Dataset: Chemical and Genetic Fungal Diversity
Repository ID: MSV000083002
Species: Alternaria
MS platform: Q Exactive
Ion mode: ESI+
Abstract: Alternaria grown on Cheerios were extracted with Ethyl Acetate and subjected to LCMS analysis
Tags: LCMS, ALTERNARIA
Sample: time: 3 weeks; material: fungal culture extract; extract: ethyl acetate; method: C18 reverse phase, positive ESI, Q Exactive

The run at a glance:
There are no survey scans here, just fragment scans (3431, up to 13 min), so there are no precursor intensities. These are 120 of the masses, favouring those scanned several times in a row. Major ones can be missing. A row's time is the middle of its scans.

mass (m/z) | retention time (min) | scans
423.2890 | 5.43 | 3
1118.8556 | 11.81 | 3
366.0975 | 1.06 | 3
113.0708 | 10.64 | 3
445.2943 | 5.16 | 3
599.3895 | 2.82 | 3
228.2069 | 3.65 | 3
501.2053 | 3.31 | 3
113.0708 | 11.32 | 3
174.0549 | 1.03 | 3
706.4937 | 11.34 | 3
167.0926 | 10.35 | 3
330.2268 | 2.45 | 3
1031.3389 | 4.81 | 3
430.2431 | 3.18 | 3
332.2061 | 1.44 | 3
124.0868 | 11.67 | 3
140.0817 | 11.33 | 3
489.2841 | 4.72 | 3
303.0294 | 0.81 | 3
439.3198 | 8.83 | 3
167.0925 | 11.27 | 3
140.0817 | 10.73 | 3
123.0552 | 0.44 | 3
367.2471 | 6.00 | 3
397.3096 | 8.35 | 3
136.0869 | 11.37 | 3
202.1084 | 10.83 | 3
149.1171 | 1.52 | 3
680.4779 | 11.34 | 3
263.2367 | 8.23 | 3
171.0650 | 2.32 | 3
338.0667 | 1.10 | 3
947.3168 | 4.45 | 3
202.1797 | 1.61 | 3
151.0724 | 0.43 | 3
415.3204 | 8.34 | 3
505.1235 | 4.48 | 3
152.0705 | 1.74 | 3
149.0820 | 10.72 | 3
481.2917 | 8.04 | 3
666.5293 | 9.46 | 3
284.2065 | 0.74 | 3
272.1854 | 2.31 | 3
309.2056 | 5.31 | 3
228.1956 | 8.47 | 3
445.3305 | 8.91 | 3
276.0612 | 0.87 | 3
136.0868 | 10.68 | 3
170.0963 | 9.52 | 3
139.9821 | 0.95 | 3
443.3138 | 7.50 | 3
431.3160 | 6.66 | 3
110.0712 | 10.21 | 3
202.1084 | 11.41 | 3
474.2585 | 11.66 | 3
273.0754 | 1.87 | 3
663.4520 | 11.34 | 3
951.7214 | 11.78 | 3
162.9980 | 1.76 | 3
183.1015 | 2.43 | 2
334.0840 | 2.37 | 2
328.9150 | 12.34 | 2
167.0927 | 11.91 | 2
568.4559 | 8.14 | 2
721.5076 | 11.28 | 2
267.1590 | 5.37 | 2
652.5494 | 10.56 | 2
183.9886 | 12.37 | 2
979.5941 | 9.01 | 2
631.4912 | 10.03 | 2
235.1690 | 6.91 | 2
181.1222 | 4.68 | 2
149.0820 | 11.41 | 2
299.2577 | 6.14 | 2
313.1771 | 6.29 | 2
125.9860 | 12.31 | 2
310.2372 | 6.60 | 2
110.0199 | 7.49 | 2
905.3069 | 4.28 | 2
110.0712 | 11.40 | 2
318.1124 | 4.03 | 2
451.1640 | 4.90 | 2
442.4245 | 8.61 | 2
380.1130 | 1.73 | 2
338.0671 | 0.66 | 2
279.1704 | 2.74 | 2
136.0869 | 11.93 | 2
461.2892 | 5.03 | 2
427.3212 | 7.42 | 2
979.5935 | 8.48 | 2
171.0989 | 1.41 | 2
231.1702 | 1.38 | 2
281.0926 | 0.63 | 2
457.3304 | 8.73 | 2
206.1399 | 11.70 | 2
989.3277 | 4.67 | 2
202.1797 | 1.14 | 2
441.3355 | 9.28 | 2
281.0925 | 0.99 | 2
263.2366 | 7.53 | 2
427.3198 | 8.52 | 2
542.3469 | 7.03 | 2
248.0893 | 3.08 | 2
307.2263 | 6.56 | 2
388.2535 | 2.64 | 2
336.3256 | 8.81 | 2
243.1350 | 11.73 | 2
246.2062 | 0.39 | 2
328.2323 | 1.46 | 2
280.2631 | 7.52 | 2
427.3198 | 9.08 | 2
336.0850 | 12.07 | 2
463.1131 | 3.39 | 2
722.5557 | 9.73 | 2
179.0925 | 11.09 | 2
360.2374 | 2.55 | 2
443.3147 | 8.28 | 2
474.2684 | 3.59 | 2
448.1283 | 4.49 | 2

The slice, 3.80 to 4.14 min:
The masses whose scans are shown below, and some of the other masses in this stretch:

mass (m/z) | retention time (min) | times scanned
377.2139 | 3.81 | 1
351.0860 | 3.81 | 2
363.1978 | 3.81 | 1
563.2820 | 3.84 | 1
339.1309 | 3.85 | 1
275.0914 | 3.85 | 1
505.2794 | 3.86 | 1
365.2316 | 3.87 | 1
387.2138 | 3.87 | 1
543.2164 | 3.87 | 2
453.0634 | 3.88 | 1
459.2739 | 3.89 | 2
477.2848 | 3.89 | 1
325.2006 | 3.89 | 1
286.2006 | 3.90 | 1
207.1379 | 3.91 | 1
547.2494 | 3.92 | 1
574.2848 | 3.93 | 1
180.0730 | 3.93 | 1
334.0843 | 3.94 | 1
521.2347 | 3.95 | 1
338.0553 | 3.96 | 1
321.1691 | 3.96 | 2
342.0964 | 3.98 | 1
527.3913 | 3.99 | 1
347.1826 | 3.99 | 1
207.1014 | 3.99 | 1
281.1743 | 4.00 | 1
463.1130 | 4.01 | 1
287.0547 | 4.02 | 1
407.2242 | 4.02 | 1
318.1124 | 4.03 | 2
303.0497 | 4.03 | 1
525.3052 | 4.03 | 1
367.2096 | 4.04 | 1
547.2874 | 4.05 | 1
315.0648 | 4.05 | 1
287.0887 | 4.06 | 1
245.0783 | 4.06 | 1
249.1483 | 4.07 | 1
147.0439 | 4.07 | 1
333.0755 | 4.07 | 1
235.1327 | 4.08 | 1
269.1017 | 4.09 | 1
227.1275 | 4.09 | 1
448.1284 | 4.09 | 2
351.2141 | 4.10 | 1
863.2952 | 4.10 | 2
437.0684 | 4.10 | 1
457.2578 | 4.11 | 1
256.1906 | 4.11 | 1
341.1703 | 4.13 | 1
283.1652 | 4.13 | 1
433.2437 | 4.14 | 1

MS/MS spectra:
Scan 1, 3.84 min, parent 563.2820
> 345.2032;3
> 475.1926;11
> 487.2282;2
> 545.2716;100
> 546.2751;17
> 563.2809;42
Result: Best ion formula, uncertain: C28H44NaO10+. Estimated probability 0.78. Likely class: Steroids and steroid derivatives.
Fragment ions: 563.2809: C28H44NaO10+ precursor; 545.2716: C28H42NaO9+; 475.1926: C23H32NaO9+

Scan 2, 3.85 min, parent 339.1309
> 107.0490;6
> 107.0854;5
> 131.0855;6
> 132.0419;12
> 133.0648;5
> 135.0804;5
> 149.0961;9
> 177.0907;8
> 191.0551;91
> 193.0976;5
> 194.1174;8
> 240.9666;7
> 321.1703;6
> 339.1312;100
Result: Best ion formula, uncertain: C17H20N2NaO4+. This ion alone may not settle the call. Estimated probability 0.80.
Fragment ions: 339.1312: C17H20N2NaO4+ precursor; 194.1174: C11H16NO2+; 191.0551: C8H10NNaO3+•; 177.0907: C11H13O2+; 149.0961: C10H13O+; 135.0804: C9H11O+; 133.0648: C9H9O+; 132.0419: C6H7NNaO+; 131.0855: C10H11+; 107.0854: C8H11+; 107.0490: C7H7O+

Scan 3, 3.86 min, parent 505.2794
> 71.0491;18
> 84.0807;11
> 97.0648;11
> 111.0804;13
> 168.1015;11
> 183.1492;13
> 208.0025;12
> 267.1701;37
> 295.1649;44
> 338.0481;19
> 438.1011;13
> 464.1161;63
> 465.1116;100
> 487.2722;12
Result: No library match. No confident formula. Fragments with one fitting formula: 111.0804 C7H11O+, 97.0648 C6H9O+, 84.0807 C5H10N+, 71.0491 C4H7O+.

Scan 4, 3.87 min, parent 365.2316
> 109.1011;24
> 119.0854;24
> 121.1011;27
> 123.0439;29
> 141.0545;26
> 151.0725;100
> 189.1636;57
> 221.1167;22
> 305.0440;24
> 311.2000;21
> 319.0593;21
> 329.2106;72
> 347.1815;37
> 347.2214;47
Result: Likely formula C21H32O5 ([M+H]+, ion C21H33O5+). Estimated probability 0.91.
Fragment ions: 347.2214: C21H31O4+; 329.2106: C21H29O3+; 311.2000: C21H27O2+; 221.1167: C13H17O3+; 189.1636: C14H21+; 141.0545: C7H9O3+; 123.0439: C7H7O2+; 119.0854: C9H11+; 109.1011: C8H13+

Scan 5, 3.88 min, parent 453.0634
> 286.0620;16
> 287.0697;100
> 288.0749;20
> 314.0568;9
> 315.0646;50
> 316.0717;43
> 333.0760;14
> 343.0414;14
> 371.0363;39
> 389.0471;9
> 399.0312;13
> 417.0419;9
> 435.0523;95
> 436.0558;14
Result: Likely formula C23H16O8S ([M+H]+, ion C23H17O8S+). Estimated probability 0.78.
Fragment ions: 435.0523: C23H15O7S+; 417.0419: C23H13O6S+; 389.0471: C22H13O5S+; 343.0414: C21H11O3S+; 333.0760: C20H13O5+; 316.0717: C20H12O4+•; 315.0646: C20H11O4+; 287.0697: C19H11O3+; 286.0620: C19H10O3+•

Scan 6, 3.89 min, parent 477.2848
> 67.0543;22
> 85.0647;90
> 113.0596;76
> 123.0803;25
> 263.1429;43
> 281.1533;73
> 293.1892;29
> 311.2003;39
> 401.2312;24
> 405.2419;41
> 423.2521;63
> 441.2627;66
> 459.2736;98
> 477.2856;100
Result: Likely formula C27H40O7 ([M+H]+, ion C27H41O7+). Estimated probability 0.79.
Fragment ions: 477.2856: C27H41O7+ precursor; 459.2736: C27H39O6+; 441.2627: C27H37O5+; 423.2521: C27H35O4+; 405.2419: C27H33O3+; 401.2312: C24H33O5+; 311.2003: C21H27O2+; 123.0803: C8H11O+; 113.0596: C6H9O2+; 85.0647: C5H9O+; 67.0543: C5H7+

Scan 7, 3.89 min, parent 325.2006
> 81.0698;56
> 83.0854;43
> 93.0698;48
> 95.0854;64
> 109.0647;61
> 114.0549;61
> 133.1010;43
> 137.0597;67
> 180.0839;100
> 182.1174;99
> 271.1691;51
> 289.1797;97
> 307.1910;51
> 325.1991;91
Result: Best ion formula, uncertain: C18H29O5+. Estimated probability 0.59.
Fragment ions: 325.1991: C18H29O5+ precursor; 307.1910: C18H27O4+; 289.1797: C18H25O3+; 271.1691: C18H23O2+; 137.0597: C8H9O2+; 133.1010: C10H13+; 109.0647: C7H9O+; 95.0854: C7H11+; 93.0698: C7H9+; 83.0854: C6H11+; 81.0698: C6H9+

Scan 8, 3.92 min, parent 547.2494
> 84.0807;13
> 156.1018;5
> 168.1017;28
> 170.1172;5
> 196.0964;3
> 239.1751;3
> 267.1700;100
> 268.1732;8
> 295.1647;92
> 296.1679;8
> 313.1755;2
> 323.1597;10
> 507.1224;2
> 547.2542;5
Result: Best formula C24H38N2O12 as [M+H]+; not identified further.
Fragment ions: 547.2542: C24H39N2O12+ precursor; 323.1597: C16H23N2O5+; 295.1647: C15H23N2O4+; 267.1700: C14H23N2O3+; 170.1172: C9H16NO2+; 168.1017: C9H14NO2+; 156.1018: C8H14NO2+; 84.0807: C5H10N+

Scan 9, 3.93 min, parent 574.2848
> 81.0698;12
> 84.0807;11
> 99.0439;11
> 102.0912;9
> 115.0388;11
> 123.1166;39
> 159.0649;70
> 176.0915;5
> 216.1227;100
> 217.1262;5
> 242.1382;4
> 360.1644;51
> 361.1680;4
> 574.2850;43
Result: Best ion formula, uncertain: C27H44NO12+. Estimated probability 0.78.
Fragment ions: 574.2850: C27H44NO12+ precursor; 360.1644: C16H26NO8+; 242.1382: C12H20NO4+; 216.1227: C10H18NO4+; 176.0915: C7H14NO4+; 159.0649: C7H11O4+; 115.0388: C5H7O3+; 102.0912: C5H12NO+; 99.0439: C5H7O2+; 84.0807: C5H10N+; 81.0698: C6H9+

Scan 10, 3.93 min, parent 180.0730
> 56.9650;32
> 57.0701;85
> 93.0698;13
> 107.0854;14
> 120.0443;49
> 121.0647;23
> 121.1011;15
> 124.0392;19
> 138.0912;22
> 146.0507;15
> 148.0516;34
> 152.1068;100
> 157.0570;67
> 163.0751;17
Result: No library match. No confident formula. Fragments with one fitting formula: 107.0854 C8H11+, 57.0701 C4H9+.

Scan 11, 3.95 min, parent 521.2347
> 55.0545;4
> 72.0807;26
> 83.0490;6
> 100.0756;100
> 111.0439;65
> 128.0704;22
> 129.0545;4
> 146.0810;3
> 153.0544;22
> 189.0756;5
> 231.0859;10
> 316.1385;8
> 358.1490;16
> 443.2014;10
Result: Likely formula C22H36N2O12 ([M+H]+, ion C22H37N2O12+). Estimated probability 0.81. Likely class: Carboxylic acids and derivatives.
Fragment ions: 443.2014: C20H31N2O9+; 358.1490: C16H24NO8+; 316.1385: C14H22NO7+; 231.0859: C10H15O6+; 189.0756: C8H13O5+; 153.0544: C8H9O3+; 128.0704: C6H10NO2+; 111.0439: C6H7O2+; 100.0756: C5H10NO+; 83.0490: C5H7O+; 72.0807: C4H10N+; 55.0545: C4H7+

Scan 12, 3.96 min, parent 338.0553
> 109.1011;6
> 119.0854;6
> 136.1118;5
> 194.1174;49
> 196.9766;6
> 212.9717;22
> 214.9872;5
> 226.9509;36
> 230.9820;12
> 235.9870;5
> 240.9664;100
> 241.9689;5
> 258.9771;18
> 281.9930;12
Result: Likely inorganic or metal-containing ion. This scan alone may not settle the call. Estimated probability 0.78.

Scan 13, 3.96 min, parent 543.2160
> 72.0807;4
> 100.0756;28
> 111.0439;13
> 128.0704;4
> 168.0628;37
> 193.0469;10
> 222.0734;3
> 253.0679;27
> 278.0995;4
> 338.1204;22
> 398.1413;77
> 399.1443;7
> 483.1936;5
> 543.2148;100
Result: Elutes with scan 11, and together they fit one molecule, C22H36N2O12, as [M+H]+ there and [M+Na]+ here. So this ion is probably C22H36N2NaO12+.
Fragment ions: 543.2148: C22H36N2NaO12+ precursor; 483.1936: C20H32N2NaO10+; 398.1413: C16H25NNaO9+; 338.1204: C14H21NNaO7+; 278.0995: C12H17NNaO5+; 253.0679: C10H14NaO6+; 222.0734: C9H13NNaO4+; 193.0469: C8H10NaO4+; 168.0628: C6H11NNaO3+; 128.0704: C6H10NO2+; 111.0439: C6H7O2+; 100.0756: C5H10NO+; 72.0807: C4H10N+

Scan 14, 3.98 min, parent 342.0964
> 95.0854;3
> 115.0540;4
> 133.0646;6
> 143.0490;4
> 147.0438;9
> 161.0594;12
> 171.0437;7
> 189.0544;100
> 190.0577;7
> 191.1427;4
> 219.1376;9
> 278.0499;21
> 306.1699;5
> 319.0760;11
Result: The ion is C18H16NO6+. Estimated probability 1.00. Likely class: Benzene and substituted derivatives.
Fragment ions: 189.0544: C11H9O3+; 171.0437: C11H7O2+; 161.0594: C10H9O2+; 147.0438: C9H7O2+; 133.0646: C9H9O+; 115.0540: C9H7+

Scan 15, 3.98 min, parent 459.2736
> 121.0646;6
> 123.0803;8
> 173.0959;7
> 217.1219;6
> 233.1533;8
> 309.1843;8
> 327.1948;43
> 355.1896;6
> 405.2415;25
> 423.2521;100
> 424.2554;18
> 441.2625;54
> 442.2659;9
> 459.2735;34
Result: Comes out with scan 6, and the two masses fit one molecule, C27H40O7, as [M+H]+ there and [M+H-H2O]+ here. That would make the ion C27H39O6+.
Fragment ions: 459.2735: C27H39O6+ precursor; 441.2625: C27H37O5+; 423.2521: C27H35O4+; 405.2415: C27H33O3+; 355.1896: C22H27O4+; 327.1948: C21H27O3+; 309.1843: C21H25O2+; 233.1533: C15H21O2+; 217.1219: C14H17O2+; 173.0959: C12H13O+; 123.0803: C8H11O+; 121.0646: C8H9O+

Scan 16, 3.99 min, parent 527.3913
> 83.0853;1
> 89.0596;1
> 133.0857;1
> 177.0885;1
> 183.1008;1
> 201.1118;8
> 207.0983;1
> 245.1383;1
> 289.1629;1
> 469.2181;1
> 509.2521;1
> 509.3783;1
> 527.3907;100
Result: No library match. Ranked ion formulas (unconfirmed): C28H56NaO7+, score 0.66. The first would be C28H56O7 as [M+Na]+. Under C28H56NaO7+: peaks explained: 245.1383 C12H21O5+, 201.1118 C10H17O4+, 183.1008 C10H15O3+, 83.0853 C6H11+.

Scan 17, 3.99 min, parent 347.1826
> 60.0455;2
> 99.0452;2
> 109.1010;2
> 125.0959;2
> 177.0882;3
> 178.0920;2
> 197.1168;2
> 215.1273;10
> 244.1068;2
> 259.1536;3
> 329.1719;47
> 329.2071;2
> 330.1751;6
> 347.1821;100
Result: Likely formula C18H28O5 ([M+Na]+, ion C18H28NaO5+). Estimated probability 0.88.
Chance of each structure for C18H28O5 [M+Na]+: Hymeglusin, CC(=CC(=O)O)C=C(C)CC(C)CCCCC1OC(=O)C1CO 0.23; CCC1C(=O)CC(O)C1C=CC(O)CC=CCCCCC(=O)O 0.07; CCC(O)C=CC1C(O)CC(=O)C1CC=CCCCCC(=O)O 0.04; CCC=CCC1C(O)CC(=O)C1C=CC(O)CCCCC(=O)O 0.04; other 0.62
Fragment ions: 347.1821: C18H28NaO5+ precursor; 329.1719: C18H26NaO4+; 259.1536: C13H23O5+; 215.1273: C11H19O4+; 197.1168: C11H17O3+; 177.0882: C9H14NaO2+; 125.0959: C8H13O+

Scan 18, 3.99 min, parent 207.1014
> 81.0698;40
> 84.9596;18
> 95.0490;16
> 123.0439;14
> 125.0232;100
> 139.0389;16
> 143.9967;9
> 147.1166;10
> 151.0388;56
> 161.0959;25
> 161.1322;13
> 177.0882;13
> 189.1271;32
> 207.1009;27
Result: The ion is C12H15O3+. Estimated probability 0.99.
Fragment ions: 207.1009: C12H15O3+ precursor; 161.0959: C11H13O+; 151.0388: C8H7O3+; 139.0389: C7H7O3+; 125.0232: C6H5O3+; 123.0439: C7H7O2+; 95.0490: C6H7O+; 81.0698: C6H9+

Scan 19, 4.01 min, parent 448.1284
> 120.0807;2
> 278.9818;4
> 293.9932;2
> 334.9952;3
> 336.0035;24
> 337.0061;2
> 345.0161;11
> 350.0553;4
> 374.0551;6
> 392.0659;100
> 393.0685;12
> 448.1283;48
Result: Likely metal adduct ion. Estimated probability 0.50.

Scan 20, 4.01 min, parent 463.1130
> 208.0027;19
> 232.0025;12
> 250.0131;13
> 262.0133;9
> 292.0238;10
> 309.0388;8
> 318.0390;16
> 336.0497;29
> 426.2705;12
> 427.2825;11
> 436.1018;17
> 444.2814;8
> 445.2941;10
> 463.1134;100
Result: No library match. Ranked ion formulas (unconfirmed): C24H19N2O8+, score 0.28. Neutral losses: HCN to 436.1018.

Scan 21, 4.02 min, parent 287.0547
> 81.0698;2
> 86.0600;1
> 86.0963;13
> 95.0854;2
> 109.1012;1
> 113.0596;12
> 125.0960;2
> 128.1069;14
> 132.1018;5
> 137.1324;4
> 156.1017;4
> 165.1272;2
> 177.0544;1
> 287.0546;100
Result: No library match. No confident formula. Fragments with one fitting formula: 132.1018 C6H14NO2+, 86.0963 C5H12N+, 86.0600 C4H8NO+, 81.0698 C6H9+.

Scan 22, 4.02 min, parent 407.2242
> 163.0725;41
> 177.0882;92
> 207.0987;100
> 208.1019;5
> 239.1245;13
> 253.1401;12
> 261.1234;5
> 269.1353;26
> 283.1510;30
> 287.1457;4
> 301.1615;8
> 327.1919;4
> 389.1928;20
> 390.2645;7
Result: Likely formula C15H30N6O7 ([M+H]+, ion C15H31N6O7+). Estimated probability 0.74.
Chance of each structure for C15H30N6O7 [M+H]+: COCOCN(COC)c1nc(N(CO)COC)nc(N(COC)COC)n1 0.49; other 0.51
Fragment ions: 301.1615: C11H21N6O4+; 287.1457: C10H19N6O4+; 253.1401: C9H21N2O6+; 239.1245: C8H19N2O6+; 207.0987: C8H11N6O+; 177.0882: C7H9N6+; 163.0725: C6H7N6+

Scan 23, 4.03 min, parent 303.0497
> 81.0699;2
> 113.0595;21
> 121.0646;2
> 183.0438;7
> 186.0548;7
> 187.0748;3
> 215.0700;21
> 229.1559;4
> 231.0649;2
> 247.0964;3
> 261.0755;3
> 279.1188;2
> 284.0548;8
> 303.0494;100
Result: The ion is C15H11O7+. This scan alone may not settle the call.

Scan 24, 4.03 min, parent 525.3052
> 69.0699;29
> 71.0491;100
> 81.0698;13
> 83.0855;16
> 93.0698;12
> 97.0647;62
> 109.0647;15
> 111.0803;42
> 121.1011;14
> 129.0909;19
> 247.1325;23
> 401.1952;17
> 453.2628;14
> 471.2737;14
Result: The ion is C28H45O9+. Estimated probability 0.96.
Fragment ions: 471.2737: C28H39O6+; 453.2628: C28H37O5+; 247.1325: C15H19O3+; 129.0909: C7H13O2+; 111.0803: C7H11O+; 109.0647: C7H9O+; 97.0647: C6H9O+; 93.0698: C7H9+; 83.0855: C6H11+; 81.0698: C6H9+; 71.0491: C4H7O+; 69.0699: C5H9+

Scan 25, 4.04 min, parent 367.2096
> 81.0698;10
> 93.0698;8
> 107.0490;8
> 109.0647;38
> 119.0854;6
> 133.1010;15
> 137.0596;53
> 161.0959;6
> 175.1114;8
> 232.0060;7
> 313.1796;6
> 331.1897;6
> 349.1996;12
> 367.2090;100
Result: The ion is C20H31O6+. Estimated probability 1.00.
Fragment ions: 367.2090: C20H31O6+ precursor; 349.1996: C20H29O5+; 331.1897: C20H27O4+; 313.1796: C20H25O3+; 175.1114: C12H15O+; 161.0959: C11H13O+; 137.0596: C8H9O2+; 133.1010: C10H13+; 119.0854: C9H11+; 109.0647: C7H9O+; 107.0490: C7H7O+; 93.0698: C7H9+; 81.0698: C6H9+

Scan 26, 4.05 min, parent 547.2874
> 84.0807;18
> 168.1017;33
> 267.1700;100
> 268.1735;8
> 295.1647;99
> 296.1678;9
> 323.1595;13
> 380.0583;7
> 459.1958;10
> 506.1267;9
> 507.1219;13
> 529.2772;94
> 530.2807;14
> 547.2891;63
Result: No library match. No confident formula. Neutral losses: H2O to 529.2772. Fragments with one fitting formula: 168.1017 C9H14NO2+, 84.0807 C5H10N+.

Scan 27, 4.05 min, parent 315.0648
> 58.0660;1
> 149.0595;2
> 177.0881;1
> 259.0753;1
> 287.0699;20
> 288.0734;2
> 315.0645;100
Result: Best ion formula, uncertain: C20H11O4+. Estimated probability 0.67.
Chance of each structure for C20H10O4 [M+H]+: 6-(5,8-dioxonaphthalen-2-yl)naphthalene-1,4-dione, O=C1C=CC(=O)c2cc(-c3ccc4c(c3)C(=O)C=CC4=O)ccc21 0.25; O=C1C=CC(=O)c2c1cccc2-c1cccc2c1C(=O)C=CC2=O (in silico) 0.05; O=C1C=CC(=O)c2cc(-c3cccc4c3C(=O)C=CC4=O)ccc21 0.03; other 0.67
Fragment ions: 315.0645: C20H11O4+ precursor; 287.0699: C19H11O3+; 259.0753: C18H11O2+

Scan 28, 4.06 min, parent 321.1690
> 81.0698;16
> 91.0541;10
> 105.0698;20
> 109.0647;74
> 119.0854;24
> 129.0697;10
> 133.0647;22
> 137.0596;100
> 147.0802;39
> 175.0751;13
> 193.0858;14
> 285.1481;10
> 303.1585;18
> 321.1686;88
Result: The ion is C18H25O5+. Estimated probability 0.99.
Fragment ions: 321.1686: C18H25O5+ precursor; 303.1585: C18H23O4+; 285.1481: C18H21O3+; 193.0858: C11H13O3+; 175.0751: C11H11O2+; 147.0802: C10H11O+; 137.0596: C8H9O2+; 133.0647: C9H9O+; 129.0697: C10H9+; 119.0854: C9H11+; 109.0647: C7H9O+; 105.0698: C8H9+; 91.0541: C7H7+; 81.0698: C6H9+

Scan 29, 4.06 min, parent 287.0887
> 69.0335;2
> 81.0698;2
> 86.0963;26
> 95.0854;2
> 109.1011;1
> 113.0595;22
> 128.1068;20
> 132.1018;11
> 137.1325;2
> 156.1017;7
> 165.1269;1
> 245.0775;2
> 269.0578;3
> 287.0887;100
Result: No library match. No confident formula. Fragments with one fitting formula: 156.1017 C8H14NO2+, 132.1018 C6H14NO2+, 128.1068 C7H14NO+, 113.0595 C6H9O2+, 109.1011 C8H13+, 95.0854 C7H11+, 86.0963 C5H12N+, 81.0698 C6H9+, 69.0335 C4H5O+.

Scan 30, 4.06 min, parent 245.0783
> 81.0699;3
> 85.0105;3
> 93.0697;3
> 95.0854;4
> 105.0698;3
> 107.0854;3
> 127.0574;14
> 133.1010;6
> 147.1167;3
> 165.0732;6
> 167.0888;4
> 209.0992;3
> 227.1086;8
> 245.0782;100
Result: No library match. No confident formula. Fragments with one fitting formula: 133.1010 C10H13+, 107.0854 C8H11+, 105.0698 C8H9+, 95.0854 C7H11+, 93.0697 C7H9+, 81.0699 C6H9+.

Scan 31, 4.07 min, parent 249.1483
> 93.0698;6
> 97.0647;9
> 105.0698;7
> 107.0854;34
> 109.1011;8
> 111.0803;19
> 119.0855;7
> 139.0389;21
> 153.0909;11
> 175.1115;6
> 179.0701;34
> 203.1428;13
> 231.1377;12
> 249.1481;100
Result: The ion is C15H21O3+. Estimated probability 1.00.
Fragment ions: 249.1481: C15H21O3+ precursor; 231.1377: C15H19O2+; 203.1428: C14H19O+; 179.0701: C10H11O3+; 175.1115: C12H15O+; 153.0909: C9H13O2+; 139.0389: C7H7O3+; 119.0855: C9H11+; 111.0803: C7H11O+; 109.1011: C8H13+; 107.0854: C8H11+; 105.0698: C8H9+; 97.0647: C6H9O+; 93.0698: C7H9+

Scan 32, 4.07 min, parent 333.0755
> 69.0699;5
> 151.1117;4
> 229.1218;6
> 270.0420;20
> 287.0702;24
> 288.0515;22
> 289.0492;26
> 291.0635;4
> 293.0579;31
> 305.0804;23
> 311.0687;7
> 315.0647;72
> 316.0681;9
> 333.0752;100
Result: The ion is C20H13O5+. Estimated probability 0.99.
Chance of each structure for C20H12O5 [M+H]+: O=C1CCC(O)=c2c1c(O)cc1c3ccc(O)c4c3-c(ccc4=O)c21 0.22; 1,4,9-trihydroxy-1,2-dihydroperylene-3,10-dione, O=c1ccc2c3c(c4ccc(O)c5c(=O)ccc2c45)C(O)CC(O)=c13 0.20; Halenaquinone, CC12CCC(=O)c3coc(c31)C(=O)c1cc3c(cc12)C(=O)C=CC3=O 0.07; other 0.51
Fragment ions: 333.0752: C20H13O5+ precursor; 315.0647: C20H11O4+; 305.0804: C19H13O4+; 287.0702: C19H11O3+

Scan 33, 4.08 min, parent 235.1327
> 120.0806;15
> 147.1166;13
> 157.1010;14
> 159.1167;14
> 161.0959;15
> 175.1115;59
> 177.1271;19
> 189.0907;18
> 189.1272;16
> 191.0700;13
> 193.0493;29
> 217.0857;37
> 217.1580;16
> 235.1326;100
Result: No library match. No confident formula. Neutral losses: CH2O2 to 189.1272, C2H6O to 189.0907, C2H4O2 to 175.1115. Fragments with one fitting formula: 159.1167 C12H15+, 157.1010 C12H13+, 147.1166 C11H15+.

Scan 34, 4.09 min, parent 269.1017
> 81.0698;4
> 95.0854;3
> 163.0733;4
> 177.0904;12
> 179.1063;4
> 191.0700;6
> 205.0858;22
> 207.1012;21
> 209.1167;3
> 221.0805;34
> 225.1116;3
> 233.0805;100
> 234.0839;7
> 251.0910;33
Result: Likely formula C13H16O6 ([M+H]+, ion C13H17O6+). Estimated probability 0.97.
Fragment ions: 251.0910: C13H15O5+; 233.0805: C13H13O4+; 221.0805: C12H13O4+; 207.1012: C12H15O3+; 205.0858: C12H13O3+; 191.0700: C11H11O3+; 177.0904: C11H13O2+; 81.0698: C6H9+

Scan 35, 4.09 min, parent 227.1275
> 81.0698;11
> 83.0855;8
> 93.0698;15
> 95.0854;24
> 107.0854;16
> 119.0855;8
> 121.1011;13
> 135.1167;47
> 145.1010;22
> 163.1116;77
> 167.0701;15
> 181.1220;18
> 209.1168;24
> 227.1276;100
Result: Level 3: related to the [M+H]+ ion of Dodecanedioic acid, O=C(O)CCCCCCCCCCC(=O)O, with -H4 (-4.0313 Da). Likely C12H18O4, observed as [M+H]+. The link is tentative.
Fragment ions: 227.1276: C12H19O4+ precursor; 209.1168: C12H17O3+; 181.1220: C11H17O2+; 163.1116: C11H15O+; 145.1010: C11H13+; 135.1167: C10H15+; 119.0855: C9H11+; 107.0854: C8H11+; 95.0854: C7H11+; 93.0698: C7H9+; 83.0855: C6H11+; 81.0698: C6H9+

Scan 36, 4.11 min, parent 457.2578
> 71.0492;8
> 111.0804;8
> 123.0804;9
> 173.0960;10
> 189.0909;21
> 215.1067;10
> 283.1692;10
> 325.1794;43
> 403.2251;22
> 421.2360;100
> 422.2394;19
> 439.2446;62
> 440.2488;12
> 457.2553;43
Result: The ion is C27H37O6+. Estimated probability 0.99.
Fragment ions: 457.2553: C27H37O6+ precursor; 421.2360: C27H33O4+; 403.2251: C27H31O3+; 325.1794: C21H25O3+; 283.1692: C19H23O2+; 215.1067: C14H15O2+; 189.0909: C12H13O2+; 173.0960: C12H13O+; 123.0804: C8H11O+; 111.0804: C7H11O+; 71.0492: C4H7O+

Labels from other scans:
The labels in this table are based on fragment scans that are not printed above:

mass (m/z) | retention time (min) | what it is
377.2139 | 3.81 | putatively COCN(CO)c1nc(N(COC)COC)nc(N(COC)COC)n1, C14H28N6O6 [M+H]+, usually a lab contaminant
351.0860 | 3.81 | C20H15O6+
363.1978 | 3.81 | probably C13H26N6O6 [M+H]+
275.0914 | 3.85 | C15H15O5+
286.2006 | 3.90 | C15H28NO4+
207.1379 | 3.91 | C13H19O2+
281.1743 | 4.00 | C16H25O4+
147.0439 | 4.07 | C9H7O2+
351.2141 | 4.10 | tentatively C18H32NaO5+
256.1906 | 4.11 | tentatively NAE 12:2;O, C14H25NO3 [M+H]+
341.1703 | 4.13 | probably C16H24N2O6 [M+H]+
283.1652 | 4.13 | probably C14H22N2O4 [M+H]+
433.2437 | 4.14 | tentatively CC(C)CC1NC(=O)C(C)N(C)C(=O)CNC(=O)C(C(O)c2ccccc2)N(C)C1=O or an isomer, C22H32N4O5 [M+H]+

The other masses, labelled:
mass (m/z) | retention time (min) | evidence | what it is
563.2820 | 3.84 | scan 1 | tentatively C28H44NaO10+
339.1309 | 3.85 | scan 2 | tentatively C17H20N2NaO4+
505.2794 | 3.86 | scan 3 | unknown
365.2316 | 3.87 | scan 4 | probably C21H32O5 [M+H]+
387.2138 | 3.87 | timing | probably [M+Na]+ of the molecule that gives 365.2316 (C21H32O5)
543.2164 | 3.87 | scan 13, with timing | probably [M+Na]+ of the molecule that gives 521.2347 (C22H36N2O12)
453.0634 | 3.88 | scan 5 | probably C23H16O8S [M+H]+
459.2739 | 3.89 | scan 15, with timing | probably [M+H-H2O]+ of the molecule that gives 477.2848 (C27H40O7)
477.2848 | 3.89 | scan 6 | probably C27H40O7 [M+H]+
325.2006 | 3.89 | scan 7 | tentatively C18H29O5+
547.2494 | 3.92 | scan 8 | probably C24H38N2O12 [M+H]+
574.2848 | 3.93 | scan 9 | tentatively C27H44NO12+
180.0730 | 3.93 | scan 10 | unknown
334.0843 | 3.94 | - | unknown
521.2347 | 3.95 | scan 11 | probably C22H36N2O12 [M+H]+
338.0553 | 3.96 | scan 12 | probably an inorganic or metal-containing ion
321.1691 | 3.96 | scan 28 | C18H25O5+
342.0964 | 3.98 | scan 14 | C18H16NO6+
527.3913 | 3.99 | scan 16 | unknown
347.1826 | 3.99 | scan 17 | probably C18H28O5 [M+Na]+
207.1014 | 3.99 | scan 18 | C12H15O3+
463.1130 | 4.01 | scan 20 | unknown
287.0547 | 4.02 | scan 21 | unknown
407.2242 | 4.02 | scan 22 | probably C15H30N6O7 [M+H]+
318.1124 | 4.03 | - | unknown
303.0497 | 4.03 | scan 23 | probably C15H11O7+
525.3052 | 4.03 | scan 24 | C28H45O9+
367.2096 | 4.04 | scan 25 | C20H31O6+
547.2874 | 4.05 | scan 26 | unknown
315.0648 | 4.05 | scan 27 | tentatively C20H11O4+
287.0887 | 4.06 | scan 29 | unknown
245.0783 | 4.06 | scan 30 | unknown
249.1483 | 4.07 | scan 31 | C15H21O3+
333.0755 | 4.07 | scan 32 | C20H13O5+
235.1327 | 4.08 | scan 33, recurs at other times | unknown (perhaps background, or a peak's tail)
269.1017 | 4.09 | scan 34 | probably C13H16O6 [M+H]+
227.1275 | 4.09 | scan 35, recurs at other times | probably C12H18O4 [M+H]+ (perhaps background, or a peak's tail)
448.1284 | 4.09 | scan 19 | probably a metal adduct ion
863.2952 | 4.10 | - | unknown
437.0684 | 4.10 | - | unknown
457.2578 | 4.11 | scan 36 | C27H37O6+

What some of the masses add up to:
- At 3.87 min, 2 masses probably come from one molecule, C21H32O5: 365.2316 [M+H]+ and 387.2138 [M+Na]+.
- At 3.89 min, 2 masses probably come from one molecule, C27H40O7: 477.2848 [M+H]+ and 459.2739 [M+H-H2O]+.
- At 3.95 min, 2 masses probably come from one molecule, C22H36N2O12: 521.2347 [M+H]+ and 543.2164 [M+Na]+.